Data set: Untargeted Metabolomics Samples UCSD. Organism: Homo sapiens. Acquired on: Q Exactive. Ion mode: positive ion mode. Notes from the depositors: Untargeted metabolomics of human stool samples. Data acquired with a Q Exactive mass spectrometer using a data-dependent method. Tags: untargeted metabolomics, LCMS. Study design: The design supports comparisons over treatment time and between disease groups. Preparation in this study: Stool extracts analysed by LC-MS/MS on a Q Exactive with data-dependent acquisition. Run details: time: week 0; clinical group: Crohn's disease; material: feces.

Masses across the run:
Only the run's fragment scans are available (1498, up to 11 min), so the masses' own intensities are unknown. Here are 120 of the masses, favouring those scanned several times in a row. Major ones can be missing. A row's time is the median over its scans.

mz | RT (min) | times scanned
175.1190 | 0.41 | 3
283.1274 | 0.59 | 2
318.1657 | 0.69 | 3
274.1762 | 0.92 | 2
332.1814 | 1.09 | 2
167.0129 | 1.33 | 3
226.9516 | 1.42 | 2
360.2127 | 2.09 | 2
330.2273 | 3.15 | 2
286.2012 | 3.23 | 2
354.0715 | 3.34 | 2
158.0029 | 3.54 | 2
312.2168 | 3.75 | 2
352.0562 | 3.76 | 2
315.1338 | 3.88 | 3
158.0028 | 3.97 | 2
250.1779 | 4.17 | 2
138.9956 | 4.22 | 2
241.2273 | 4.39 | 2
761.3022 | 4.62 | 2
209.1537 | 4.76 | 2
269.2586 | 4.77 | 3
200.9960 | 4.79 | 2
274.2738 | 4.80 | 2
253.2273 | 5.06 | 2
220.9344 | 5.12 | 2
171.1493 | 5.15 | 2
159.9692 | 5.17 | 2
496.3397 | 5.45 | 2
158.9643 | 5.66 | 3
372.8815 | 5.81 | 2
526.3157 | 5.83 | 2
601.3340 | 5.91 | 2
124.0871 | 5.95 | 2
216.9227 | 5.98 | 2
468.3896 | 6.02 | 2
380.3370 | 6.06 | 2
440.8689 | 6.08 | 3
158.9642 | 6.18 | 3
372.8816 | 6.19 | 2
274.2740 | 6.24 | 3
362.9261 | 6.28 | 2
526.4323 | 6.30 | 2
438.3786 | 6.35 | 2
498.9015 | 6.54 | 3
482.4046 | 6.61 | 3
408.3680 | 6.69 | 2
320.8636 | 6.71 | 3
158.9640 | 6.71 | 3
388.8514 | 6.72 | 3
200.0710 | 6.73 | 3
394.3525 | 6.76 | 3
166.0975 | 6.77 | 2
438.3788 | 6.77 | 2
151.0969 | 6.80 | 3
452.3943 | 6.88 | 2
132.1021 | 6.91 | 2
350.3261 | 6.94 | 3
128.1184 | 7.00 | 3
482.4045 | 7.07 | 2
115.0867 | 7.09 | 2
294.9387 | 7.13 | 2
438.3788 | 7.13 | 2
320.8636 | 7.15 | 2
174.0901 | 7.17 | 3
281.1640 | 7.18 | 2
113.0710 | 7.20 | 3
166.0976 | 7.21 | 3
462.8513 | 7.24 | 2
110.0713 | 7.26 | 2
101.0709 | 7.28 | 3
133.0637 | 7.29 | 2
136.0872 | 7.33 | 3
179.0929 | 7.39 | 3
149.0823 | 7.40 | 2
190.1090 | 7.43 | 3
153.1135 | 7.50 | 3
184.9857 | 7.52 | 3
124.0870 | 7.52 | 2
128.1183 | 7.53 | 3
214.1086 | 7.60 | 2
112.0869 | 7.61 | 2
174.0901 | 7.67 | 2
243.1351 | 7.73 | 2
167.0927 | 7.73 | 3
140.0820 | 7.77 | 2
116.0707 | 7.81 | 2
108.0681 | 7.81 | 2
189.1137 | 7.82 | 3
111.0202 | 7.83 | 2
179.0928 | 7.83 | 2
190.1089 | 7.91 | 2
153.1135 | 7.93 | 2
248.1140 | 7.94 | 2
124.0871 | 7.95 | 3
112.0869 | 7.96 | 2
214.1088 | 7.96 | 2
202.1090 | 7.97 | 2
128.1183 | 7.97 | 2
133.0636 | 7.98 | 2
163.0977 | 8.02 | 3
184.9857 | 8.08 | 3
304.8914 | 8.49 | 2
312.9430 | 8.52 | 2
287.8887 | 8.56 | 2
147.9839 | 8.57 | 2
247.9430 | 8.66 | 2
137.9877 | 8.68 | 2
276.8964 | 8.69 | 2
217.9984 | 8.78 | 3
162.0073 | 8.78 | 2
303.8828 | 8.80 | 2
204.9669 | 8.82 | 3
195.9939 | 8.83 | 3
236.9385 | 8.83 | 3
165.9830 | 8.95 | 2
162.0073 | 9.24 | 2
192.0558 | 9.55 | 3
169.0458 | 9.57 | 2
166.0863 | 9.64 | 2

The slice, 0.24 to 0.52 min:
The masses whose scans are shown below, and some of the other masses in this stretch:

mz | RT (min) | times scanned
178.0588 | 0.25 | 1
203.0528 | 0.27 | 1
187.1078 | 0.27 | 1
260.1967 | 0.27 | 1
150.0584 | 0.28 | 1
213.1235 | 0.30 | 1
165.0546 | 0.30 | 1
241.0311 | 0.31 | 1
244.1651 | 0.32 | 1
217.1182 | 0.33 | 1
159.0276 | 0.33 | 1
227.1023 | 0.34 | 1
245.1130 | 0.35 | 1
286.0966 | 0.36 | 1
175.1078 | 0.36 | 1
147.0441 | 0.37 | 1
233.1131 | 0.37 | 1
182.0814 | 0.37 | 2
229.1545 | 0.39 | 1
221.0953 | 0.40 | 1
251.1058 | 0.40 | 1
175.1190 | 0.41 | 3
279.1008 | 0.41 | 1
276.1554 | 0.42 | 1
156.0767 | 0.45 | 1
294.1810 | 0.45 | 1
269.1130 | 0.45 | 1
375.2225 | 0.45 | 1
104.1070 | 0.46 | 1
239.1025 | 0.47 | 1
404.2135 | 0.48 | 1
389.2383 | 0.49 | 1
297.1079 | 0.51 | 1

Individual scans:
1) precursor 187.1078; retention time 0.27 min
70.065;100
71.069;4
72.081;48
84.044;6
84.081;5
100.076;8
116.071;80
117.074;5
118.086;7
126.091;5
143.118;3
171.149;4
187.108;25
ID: Ion C8H15N2O3+, likely [M+H]+ of C8H14N2O3; structure open.
Candidates for C8H14N2O3 [M+H]+, with the chance of each: 0.47 Alanyl-proline, CC(N)C(=O)N1CCCC1C(=O)O; 0.04 1-[2-(methylamino)acetyl]pyrrolidine-2-carboxylic acid, CNCC(=O)N1CCCC1C(=O)O; 0.49 none of these
Peak formulas, by exact mass: m/z 187.108 C8H15N2O3+ (precursor); m/z 126.091 C7H12NO+; m/z 118.086 C5H12NO2+; m/z 116.071 C5H10NO2+; m/z 100.076 C5H10NO+; m/z 84.081 C5H10N+; m/z 84.044 C4H6NO+; m/z 72.081 C4H10N+; m/z 70.065 C4H8N+

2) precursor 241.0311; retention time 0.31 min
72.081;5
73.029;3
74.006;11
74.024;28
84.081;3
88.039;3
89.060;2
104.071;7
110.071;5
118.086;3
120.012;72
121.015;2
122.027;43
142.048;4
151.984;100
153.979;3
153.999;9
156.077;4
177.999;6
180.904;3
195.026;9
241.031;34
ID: Putatively Cystine (C6H12N2O4S2, [M+H]+): NC(CSSCC(N)C(=O)O)C(=O)O.
Peak formulas, by exact mass: m/z 241.031 C6H13N2O4S2+ (precursor); m/z 195.026 C5H11N2O2S2+; m/z 177.999 C5H8NO2S2+; m/z 153.999 C3H8NO2S2+; m/z 151.984 C3H6NO2S2+; m/z 122.027 C3H8NO2S+; m/z 120.012 C3H6NO2S+; m/z 88.039 C3H6NO2+; m/z 74.024 C2H4NO2+; m/z 74.006 C2H4NS+; m/z 73.029 C3H5O2+

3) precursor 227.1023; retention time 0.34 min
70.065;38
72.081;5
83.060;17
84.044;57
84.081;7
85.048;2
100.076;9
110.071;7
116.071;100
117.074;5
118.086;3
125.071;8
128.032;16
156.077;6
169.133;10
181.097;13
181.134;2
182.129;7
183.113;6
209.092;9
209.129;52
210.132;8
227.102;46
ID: The ion is C10H15N2O4+.
Peak formulas, by exact mass: m/z 227.102 C10H15N2O4+ (precursor); m/z 209.092 C10H13N2O3+; m/z 183.113 C9H15N2O2+; m/z 181.097 C9H13N2O2+; m/z 125.071 C6H9N2O+; m/z 116.071 C5H10NO2+; m/z 100.076 C5H10NO+; m/z 84.081 C5H10N+; m/z 84.044 C4H6NO+; m/z 83.060 C4H7N2+; m/z 72.081 C4H10N+; m/z 70.065 C4H8N+

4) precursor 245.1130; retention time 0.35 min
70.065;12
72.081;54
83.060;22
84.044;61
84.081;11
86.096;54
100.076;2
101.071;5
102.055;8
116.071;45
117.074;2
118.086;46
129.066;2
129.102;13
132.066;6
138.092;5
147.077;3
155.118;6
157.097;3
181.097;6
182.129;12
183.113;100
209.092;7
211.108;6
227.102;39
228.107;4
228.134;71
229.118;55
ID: Ion C10H17N2O5+, likely [M+H]+ of C10H16N2O5; structure open.
Candidates for C10H16N2O5 [M+H]+, with the chance of each: 0.10 Glu-Pro, NC(CCC(=O)O)C(=O)N1CCCC1C(=O)O; 0.90 none of these
Peak formulas, by exact mass: m/z 227.102 C10H15N2O4+; m/z 209.092 C10H13N2O3+; m/z 183.113 C9H15N2O2+; m/z 181.097 C9H13N2O2+; m/z 155.118 C8H15N2O+; m/z 138.092 C8H12NO+; m/z 132.066 C5H10NO3+; m/z 129.102 C6H13N2O+; m/z 118.086 C5H12NO2+; m/z 116.071 C5H10NO2+; m/z 102.055 C4H8NO2+; m/z 101.071 C4H9N2O+; m/z 86.096 C5H12N+; m/z 84.081 C5H10N+; m/z 84.044 C4H6NO+; m/z 83.060 C4H7N2+; m/z 72.081 C4H10N+; m/z 70.065 C4H8N+

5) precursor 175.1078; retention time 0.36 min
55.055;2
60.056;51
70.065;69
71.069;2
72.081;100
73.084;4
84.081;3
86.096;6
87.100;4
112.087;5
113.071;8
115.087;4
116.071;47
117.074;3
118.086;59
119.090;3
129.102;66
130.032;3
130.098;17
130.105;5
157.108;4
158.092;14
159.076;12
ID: Ion C7H15N2O3+, likely [M+H]+ of C7H14N2O3; structure open.
Candidates for C7H14N2O3 [M+H]+, with the chance of each: 0.50 Gly-Val, CC(C)C(NC(=O)CN)C(=O)O; 0.50 none of these
Peak formulas, by exact mass: m/z 159.076 C6H11N2O3+; m/z 129.102 C6H13N2O+; m/z 118.086 C5H12NO2+; m/z 116.071 C5H10NO2+; m/z 113.071 C5H9N2O+; m/z 86.096 C5H12N+; m/z 72.081 C4H10N+; m/z 70.065 C4H8N+

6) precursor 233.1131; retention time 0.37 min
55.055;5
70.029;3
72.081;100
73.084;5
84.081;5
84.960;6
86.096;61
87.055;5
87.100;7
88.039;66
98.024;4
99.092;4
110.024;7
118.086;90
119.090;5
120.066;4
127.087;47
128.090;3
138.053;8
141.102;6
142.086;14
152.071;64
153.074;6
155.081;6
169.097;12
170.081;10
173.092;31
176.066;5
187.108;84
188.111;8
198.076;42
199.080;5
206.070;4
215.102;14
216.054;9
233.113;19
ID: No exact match. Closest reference: aspartylleucine, CC(C)CC(NC(=O)C(N)CC(=O)O)C(=O)O ([M+H]+ 247.1288), shifted by -14.0157 (-CH2). (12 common, 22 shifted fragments) That gives C9H16N2O5 ([M+H]+). Reads as one CH2 fewer (demethylated form or lower homolog). The formula is firmer than the structure.
Peak formulas, by exact mass: m/z 233.113 C9H17N2O5+ (precursor); m/z 215.102 C9H15N2O4+; m/z 198.076 C9H12NO4+; m/z 187.108 C8H15N2O3+; m/z 173.092 C7H13N2O3+; m/z 170.081 C8H12NO3+; m/z 169.097 C8H13N2O2+; m/z 155.081 C7H11N2O2+; m/z 152.071 C8H10NO2+; m/z 142.086 C7H12NO2+; m/z 141.102 C7H13N2O+; m/z 127.087 C6H11N2O+; m/z 118.086 C5H12NO2+; m/z 110.024 C5H4NO2+; m/z 99.092 C5H11N2+; m/z 98.024 C4H4NO2+; m/z 88.039 C3H6NO2+; m/z 87.055 C3H7N2O+; m/z 86.096 C5H12N+; m/z 84.081 C5H10N+; m/z 72.081 C4H10N+; m/z 70.029 C3H4NO+; m/z 55.055 C4H7+

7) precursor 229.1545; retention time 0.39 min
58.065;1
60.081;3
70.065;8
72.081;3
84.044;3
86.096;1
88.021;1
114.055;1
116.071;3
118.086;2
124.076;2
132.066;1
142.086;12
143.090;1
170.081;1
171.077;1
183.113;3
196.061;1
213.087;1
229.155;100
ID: The ion is C11H21N2O3+.
Peak formulas, by exact mass: m/z 229.155 C11H21N2O3+ (precursor); m/z 183.113 C9H15N2O2+; m/z 171.077 C7H11N2O3+; m/z 170.081 C8H12NO3+; m/z 142.086 C7H12NO2+; m/z 132.066 C5H10NO3+; m/z 124.076 C7H10NO+; m/z 118.086 C5H12NO2+; m/z 116.071 C5H10NO2+; m/z 114.055 C5H8NO2+; m/z 86.096 C5H12N+; m/z 84.044 C4H6NO+; m/z 72.081 C4H10N+; m/z 70.065 C4H8N+; m/z 60.081 C3H10N+; m/z 58.065 C3H8N+

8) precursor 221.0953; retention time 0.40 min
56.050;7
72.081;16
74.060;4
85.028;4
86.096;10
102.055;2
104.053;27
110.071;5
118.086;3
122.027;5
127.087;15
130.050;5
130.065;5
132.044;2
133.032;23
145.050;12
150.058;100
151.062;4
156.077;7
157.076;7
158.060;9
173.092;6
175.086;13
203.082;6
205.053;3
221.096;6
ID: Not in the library, but it fragments like Glycyl-dl-methionine (CSCCC(NC(=O)CN)C(=O)O) offset by +14.0157 = +CH2. (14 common, 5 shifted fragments) Likely C8H16N2O3S, observed as [M+H]+. The scaffold is a hypothesis.
Peak formulas, by exact mass: m/z 221.096 C8H17N2O3S+ (precursor); m/z 173.092 C7H13N2O3+; m/z 150.058 C5H12NO2S+; m/z 133.032 C5H9O2S+; m/z 130.050 C5H8NO3+; m/z 127.087 C6H11N2O+; m/z 104.053 C4H10NS+; m/z 102.055 C4H8NO2+; m/z 86.096 C5H12N+; m/z 74.060 C3H8NO+; m/z 72.081 C4H10N+; m/z 56.050 C3H6N+

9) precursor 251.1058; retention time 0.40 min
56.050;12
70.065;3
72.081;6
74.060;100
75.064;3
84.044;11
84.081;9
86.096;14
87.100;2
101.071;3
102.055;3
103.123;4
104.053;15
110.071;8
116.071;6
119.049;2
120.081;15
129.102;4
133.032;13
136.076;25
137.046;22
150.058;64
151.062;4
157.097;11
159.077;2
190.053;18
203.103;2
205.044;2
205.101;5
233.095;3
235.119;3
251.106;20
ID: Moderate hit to Thr-Met, NC(C(=O)NC(CCSC)C(=O)O)C(C)O; C9H18N2O4S as [M+H]+. The formula is firmer than the structure.
Peak formulas, by exact mass: m/z 251.106 C9H19N2O4S+ (precursor); m/z 233.095 C9H17N2O3S+; m/z 205.101 C8H17N2O2S+; m/z 203.103 C8H15N2O4+; m/z 190.053 C7H12NO3S+; m/z 159.077 C6H11N2O3+; m/z 157.097 C7H13N2O2+; m/z 150.058 C5H12NO2S+; m/z 136.076 C8H10NO+; m/z 133.032 C5H9O2S+; m/z 129.102 C6H13N2O+; m/z 104.053 C4H10NS+; m/z 102.055 C4H8NO2+; m/z 101.071 C4H9N2O+; m/z 86.096 C5H12N+; m/z 84.081 C5H10N+; m/z 84.044 C4H6NO+; m/z 74.060 C3H8NO+; m/z 72.081 C4H10N+; m/z 70.065 C4H8N+; m/z 56.050 C3H6N+

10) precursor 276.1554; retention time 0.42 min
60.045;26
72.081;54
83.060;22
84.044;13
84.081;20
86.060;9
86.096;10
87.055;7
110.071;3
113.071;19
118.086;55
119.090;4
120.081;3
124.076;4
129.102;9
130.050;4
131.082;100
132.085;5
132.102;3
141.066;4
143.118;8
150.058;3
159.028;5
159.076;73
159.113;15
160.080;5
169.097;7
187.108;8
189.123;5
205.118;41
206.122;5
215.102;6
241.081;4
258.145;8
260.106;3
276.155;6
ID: Ion C11H22N3O5+, likely [M+H]+ of C11H21N3O5; structure open.
Candidates for C11H21N3O5 [M+H]+, with the chance of each: 0.41 Ser-Ala-Val, CC(NC(=O)C(N)CO)C(=O)NC(C(=O)O)C(C)C; 0.03 Ala-Ser-Val, CC(N)C(=O)NC(CO)C(=O)NC(C(=O)O)C(C)C; 0.56 none of these
Peak formulas, by exact mass: m/z 276.155 C11H22N3O5+ (precursor); m/z 258.145 C11H20N3O4+; m/z 215.102 C9H15N2O4+; m/z 205.118 C8H17N2O4+; m/z 189.123 C8H17N2O3+; m/z 187.108 C8H15N2O3+; m/z 169.097 C8H13N2O2+; m/z 159.113 C7H15N2O2+; m/z 159.076 C6H11N2O3+; m/z 143.118 C7H15N2O+; m/z 131.082 C5H11N2O2+; m/z 130.050 C5H8NO3+; m/z 129.102 C6H13N2O+; m/z 118.086 C5H12NO2+; m/z 113.071 C5H9N2O+; m/z 87.055 C3H7N2O+; m/z 86.096 C5H12N+; m/z 86.060 C4H8NO+; m/z 84.081 C5H10N+; m/z 84.044 C4H6NO+; m/z 83.060 C4H7N2+; m/z 72.081 C4H10N+; m/z 60.045 C2H6NO+

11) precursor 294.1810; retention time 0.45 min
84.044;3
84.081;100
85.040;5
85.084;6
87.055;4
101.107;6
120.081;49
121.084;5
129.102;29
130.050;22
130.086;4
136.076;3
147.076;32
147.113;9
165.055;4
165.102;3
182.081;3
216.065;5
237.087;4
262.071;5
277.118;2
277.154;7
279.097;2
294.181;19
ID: Ion C15H24N3O3+, likely [M+H]+ of C15H23N3O3; structure open.
Candidates for C15H23N3O3 [M+H]+, with the chance of each: 0.47 Lysylphenylalanine, NCCCCC(N)C(=O)NC(Cc1ccccc1)C(=O)O; 0.11 phenylalanyllysine, NCCCCC(NC(=O)C(N)Cc1ccccc1)C(=O)O; 0.42 none of these
Peak formulas, by exact mass: m/z 294.181 C15H24N3O3+ (precursor); m/z 277.154 C15H21N2O3+; m/z 165.055 C9H9O3+; m/z 147.113 C6H15N2O2+; m/z 147.076 C5H11N2O3+; m/z 130.050 C5H8NO3+; m/z 129.102 C6H13N2O+; m/z 120.081 C8H10N+; m/z 101.107 C5H13N2+; m/z 87.055 C3H7N2O+; m/z 85.040 C3H5N2O+; m/z 84.081 C5H10N+

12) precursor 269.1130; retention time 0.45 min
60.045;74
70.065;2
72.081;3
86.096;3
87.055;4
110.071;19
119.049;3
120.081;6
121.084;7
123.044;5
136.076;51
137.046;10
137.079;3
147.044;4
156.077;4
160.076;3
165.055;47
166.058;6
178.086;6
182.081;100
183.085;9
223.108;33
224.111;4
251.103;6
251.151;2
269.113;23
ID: [M+H]+, C12H16N2O5, NC(CO)C(=O)NC(Cc1ccc(O)cc1)C(=O)O, Ser-Tyr [level 2].
Peak formulas, by exact mass: m/z 269.113 C12H17N2O5+ (precursor); m/z 251.103 C12H15N2O4+; m/z 223.108 C11H15N2O3+; m/z 182.081 C9H12NO3+ (piece *NC(Cc1ccc(O)cc1)C(=O)O); m/z 178.086 C10H12NO2+; m/z 165.055 C9H9O3+ (piece *C(Cc1ccc(O)cc1)C(=O)O); m/z 160.076 C10H10NO+; m/z 147.044 C9H7O2+; m/z 136.076 C8H10NO+ tyrosine immonium; m/z 123.044 C7H7O2+; m/z 119.049 C8H7O+; m/z 87.055 C3H7N2O+; m/z 60.045 C2H6NO+

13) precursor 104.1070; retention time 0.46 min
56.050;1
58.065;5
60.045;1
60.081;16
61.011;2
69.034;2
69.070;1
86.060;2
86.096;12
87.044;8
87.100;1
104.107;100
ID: The ion is C5H14NO+. May be an in-source fragment.
Peak formulas, by exact mass: m/z 104.107 C5H14NO+ (precursor); m/z 86.096 C5H12N+; m/z 69.070 C5H9+; m/z 60.081 C3H10N+; m/z 58.065 C3H8N+; m/z 56.050 C3H6N+

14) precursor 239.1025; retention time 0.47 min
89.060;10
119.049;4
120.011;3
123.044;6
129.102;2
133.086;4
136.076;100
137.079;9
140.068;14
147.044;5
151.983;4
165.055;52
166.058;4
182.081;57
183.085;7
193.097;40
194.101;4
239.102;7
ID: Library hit: Gly-Tyr; C11H14N2O4; [M+H]+; NCC(=O)NC(Cc1ccc(O)cc1)C(=O)O.
Peak formulas, by exact mass: m/z 239.102 C11H15N2O4+ (precursor); m/z 193.097 C10H13N2O2+; m/z 182.081 C9H12NO3+ (piece *NC(Cc1ccc(O)cc1)C(=O)O); m/z 165.055 C9H9O3+ (piece *C(Cc1ccc(O)cc1)C(=O)O); m/z 147.044 C9H7O2+; m/z 136.076 C8H10NO+ tyrosine immonium; m/z 123.044 C7H7O2+; m/z 119.049 C8H7O+

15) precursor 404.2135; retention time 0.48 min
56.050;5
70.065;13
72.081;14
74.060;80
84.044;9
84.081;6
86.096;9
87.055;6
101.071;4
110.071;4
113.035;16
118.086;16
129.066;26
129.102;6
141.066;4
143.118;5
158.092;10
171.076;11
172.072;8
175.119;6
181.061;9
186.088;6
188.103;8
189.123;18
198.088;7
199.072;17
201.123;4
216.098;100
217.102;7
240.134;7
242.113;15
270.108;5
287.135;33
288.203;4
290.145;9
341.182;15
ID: Ion C16H30N5O7+, likely [M+H]+ of C16H29N5O7; structure open.
Candidates for C16H29N5O7 [M+H]+, with the chance of each: 0.20 CC(NC(=O)C(CC(N)=O)NC(=O)C(N)C(C)O)C(=O)NC(C(=O)O)C(C)C (in silico); 0.80 none of these
Peak formulas, by exact mass: m/z 341.182 C15H25N4O5+; m/z 290.145 C10H20N5O5+; m/z 288.203 C12H26N5O3+; m/z 287.135 C11H19N4O5+; m/z 270.108 C11H16N3O5+; m/z 242.113 C10H16N3O4+; m/z 240.134 C11H18N3O3+; m/z 216.098 C8H14N3O4+; m/z 201.123 C9H17N2O3+; m/z 199.072 C8H11N2O4+; m/z 198.088 C8H12N3O3+; m/z 189.123 C8H17N2O3+; m/z 188.103 C7H14N3O3+; m/z 186.088 C7H12N3O3+; m/z 181.061 C8H9N2O3+; m/z 175.119 C6H15N4O2+; m/z 172.072 C6H10N3O3+; m/z 171.076 C7H11N2O3+; m/z 158.092 C6H12N3O2+; m/z 143.118 C7H15N2O+; m/z 141.066 C6H9N2O2+; m/z 129.102 C6H13N2O+; m/z 129.066 C5H9N2O2+; m/z 118.086 C5H12NO2+; m/z 113.035 C4H5N2O2+; m/z 101.071 C4H9N2O+; m/z 87.055 C3H7N2O+; m/z 86.096 C5H12N+; m/z 84.081 C5H10N+; m/z 84.044 C4H6NO+; m/z 74.060 C3H8NO+; m/z 72.081 C4H10N+; m/z 70.065 C4H8N+; m/z 56.050 C3H6N+

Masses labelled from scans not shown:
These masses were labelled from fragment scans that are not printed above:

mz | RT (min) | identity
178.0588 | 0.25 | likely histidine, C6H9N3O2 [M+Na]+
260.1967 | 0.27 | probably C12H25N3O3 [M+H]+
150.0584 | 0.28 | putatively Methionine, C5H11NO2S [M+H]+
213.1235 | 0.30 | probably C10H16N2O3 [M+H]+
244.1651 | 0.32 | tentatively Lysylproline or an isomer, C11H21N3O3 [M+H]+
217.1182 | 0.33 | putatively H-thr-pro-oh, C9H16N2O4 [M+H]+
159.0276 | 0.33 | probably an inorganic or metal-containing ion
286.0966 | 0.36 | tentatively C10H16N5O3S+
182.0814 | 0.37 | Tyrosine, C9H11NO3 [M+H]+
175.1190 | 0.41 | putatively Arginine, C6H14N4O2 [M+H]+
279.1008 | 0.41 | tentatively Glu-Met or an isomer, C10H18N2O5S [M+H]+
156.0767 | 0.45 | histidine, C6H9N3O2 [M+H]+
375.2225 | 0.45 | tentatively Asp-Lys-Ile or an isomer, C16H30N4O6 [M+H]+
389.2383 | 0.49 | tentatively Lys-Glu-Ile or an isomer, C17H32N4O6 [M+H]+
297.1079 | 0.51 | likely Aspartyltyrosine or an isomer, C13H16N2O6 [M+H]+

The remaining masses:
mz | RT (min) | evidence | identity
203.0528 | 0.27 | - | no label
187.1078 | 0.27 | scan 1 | probably C8H14N2O3 [M+H]+
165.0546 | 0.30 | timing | probably [M+H-NH3]+ of the molecule that gives 182.0814 (Tyrosine)
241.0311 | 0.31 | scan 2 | putatively Cystine, C6H12N2O4S2 [M+H]+
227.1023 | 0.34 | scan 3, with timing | probably [M+H-H2O]+ of the molecule that gives 245.1130 (C10H16N2O5)
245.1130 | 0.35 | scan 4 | probably C10H16N2O5 [M+H]+
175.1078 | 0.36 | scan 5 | probably C7H14N2O3 [M+H]+
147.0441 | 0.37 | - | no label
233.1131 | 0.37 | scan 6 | probably C9H16N2O5 [M+H]+
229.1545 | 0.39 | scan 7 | C11H21N2O3+
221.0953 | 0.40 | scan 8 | probably C8H16N2O3S [M+H]+
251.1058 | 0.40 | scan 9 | tentatively Thr-Met or an isomer, C9H18N2O4S [M+H]+
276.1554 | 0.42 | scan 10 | probably C11H21N3O5 [M+H]+
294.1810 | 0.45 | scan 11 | probably C15H23N3O3 [M+H]+
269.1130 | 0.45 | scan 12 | putatively Ser-Tyr, C12H16N2O5 [M+H]+
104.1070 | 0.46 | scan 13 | C5H14NO+
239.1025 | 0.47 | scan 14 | putatively Gly-Tyr, C11H14N2O4 [M+H]+
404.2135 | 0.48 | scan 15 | probably C16H29N5O7 [M+H]+

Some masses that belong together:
- At 0.35 min, 2 masses probably come from one molecule, C10H16N2O5: 245.1130 [M+H]+ and 227.1023 [M+H-H2O]+.
- At 0.37 min, 2 masses probably come from one molecule, Tyrosine (C9H11NO3): 182.0814 [M+H]+ and 165.0546 [M+H-NH3]+.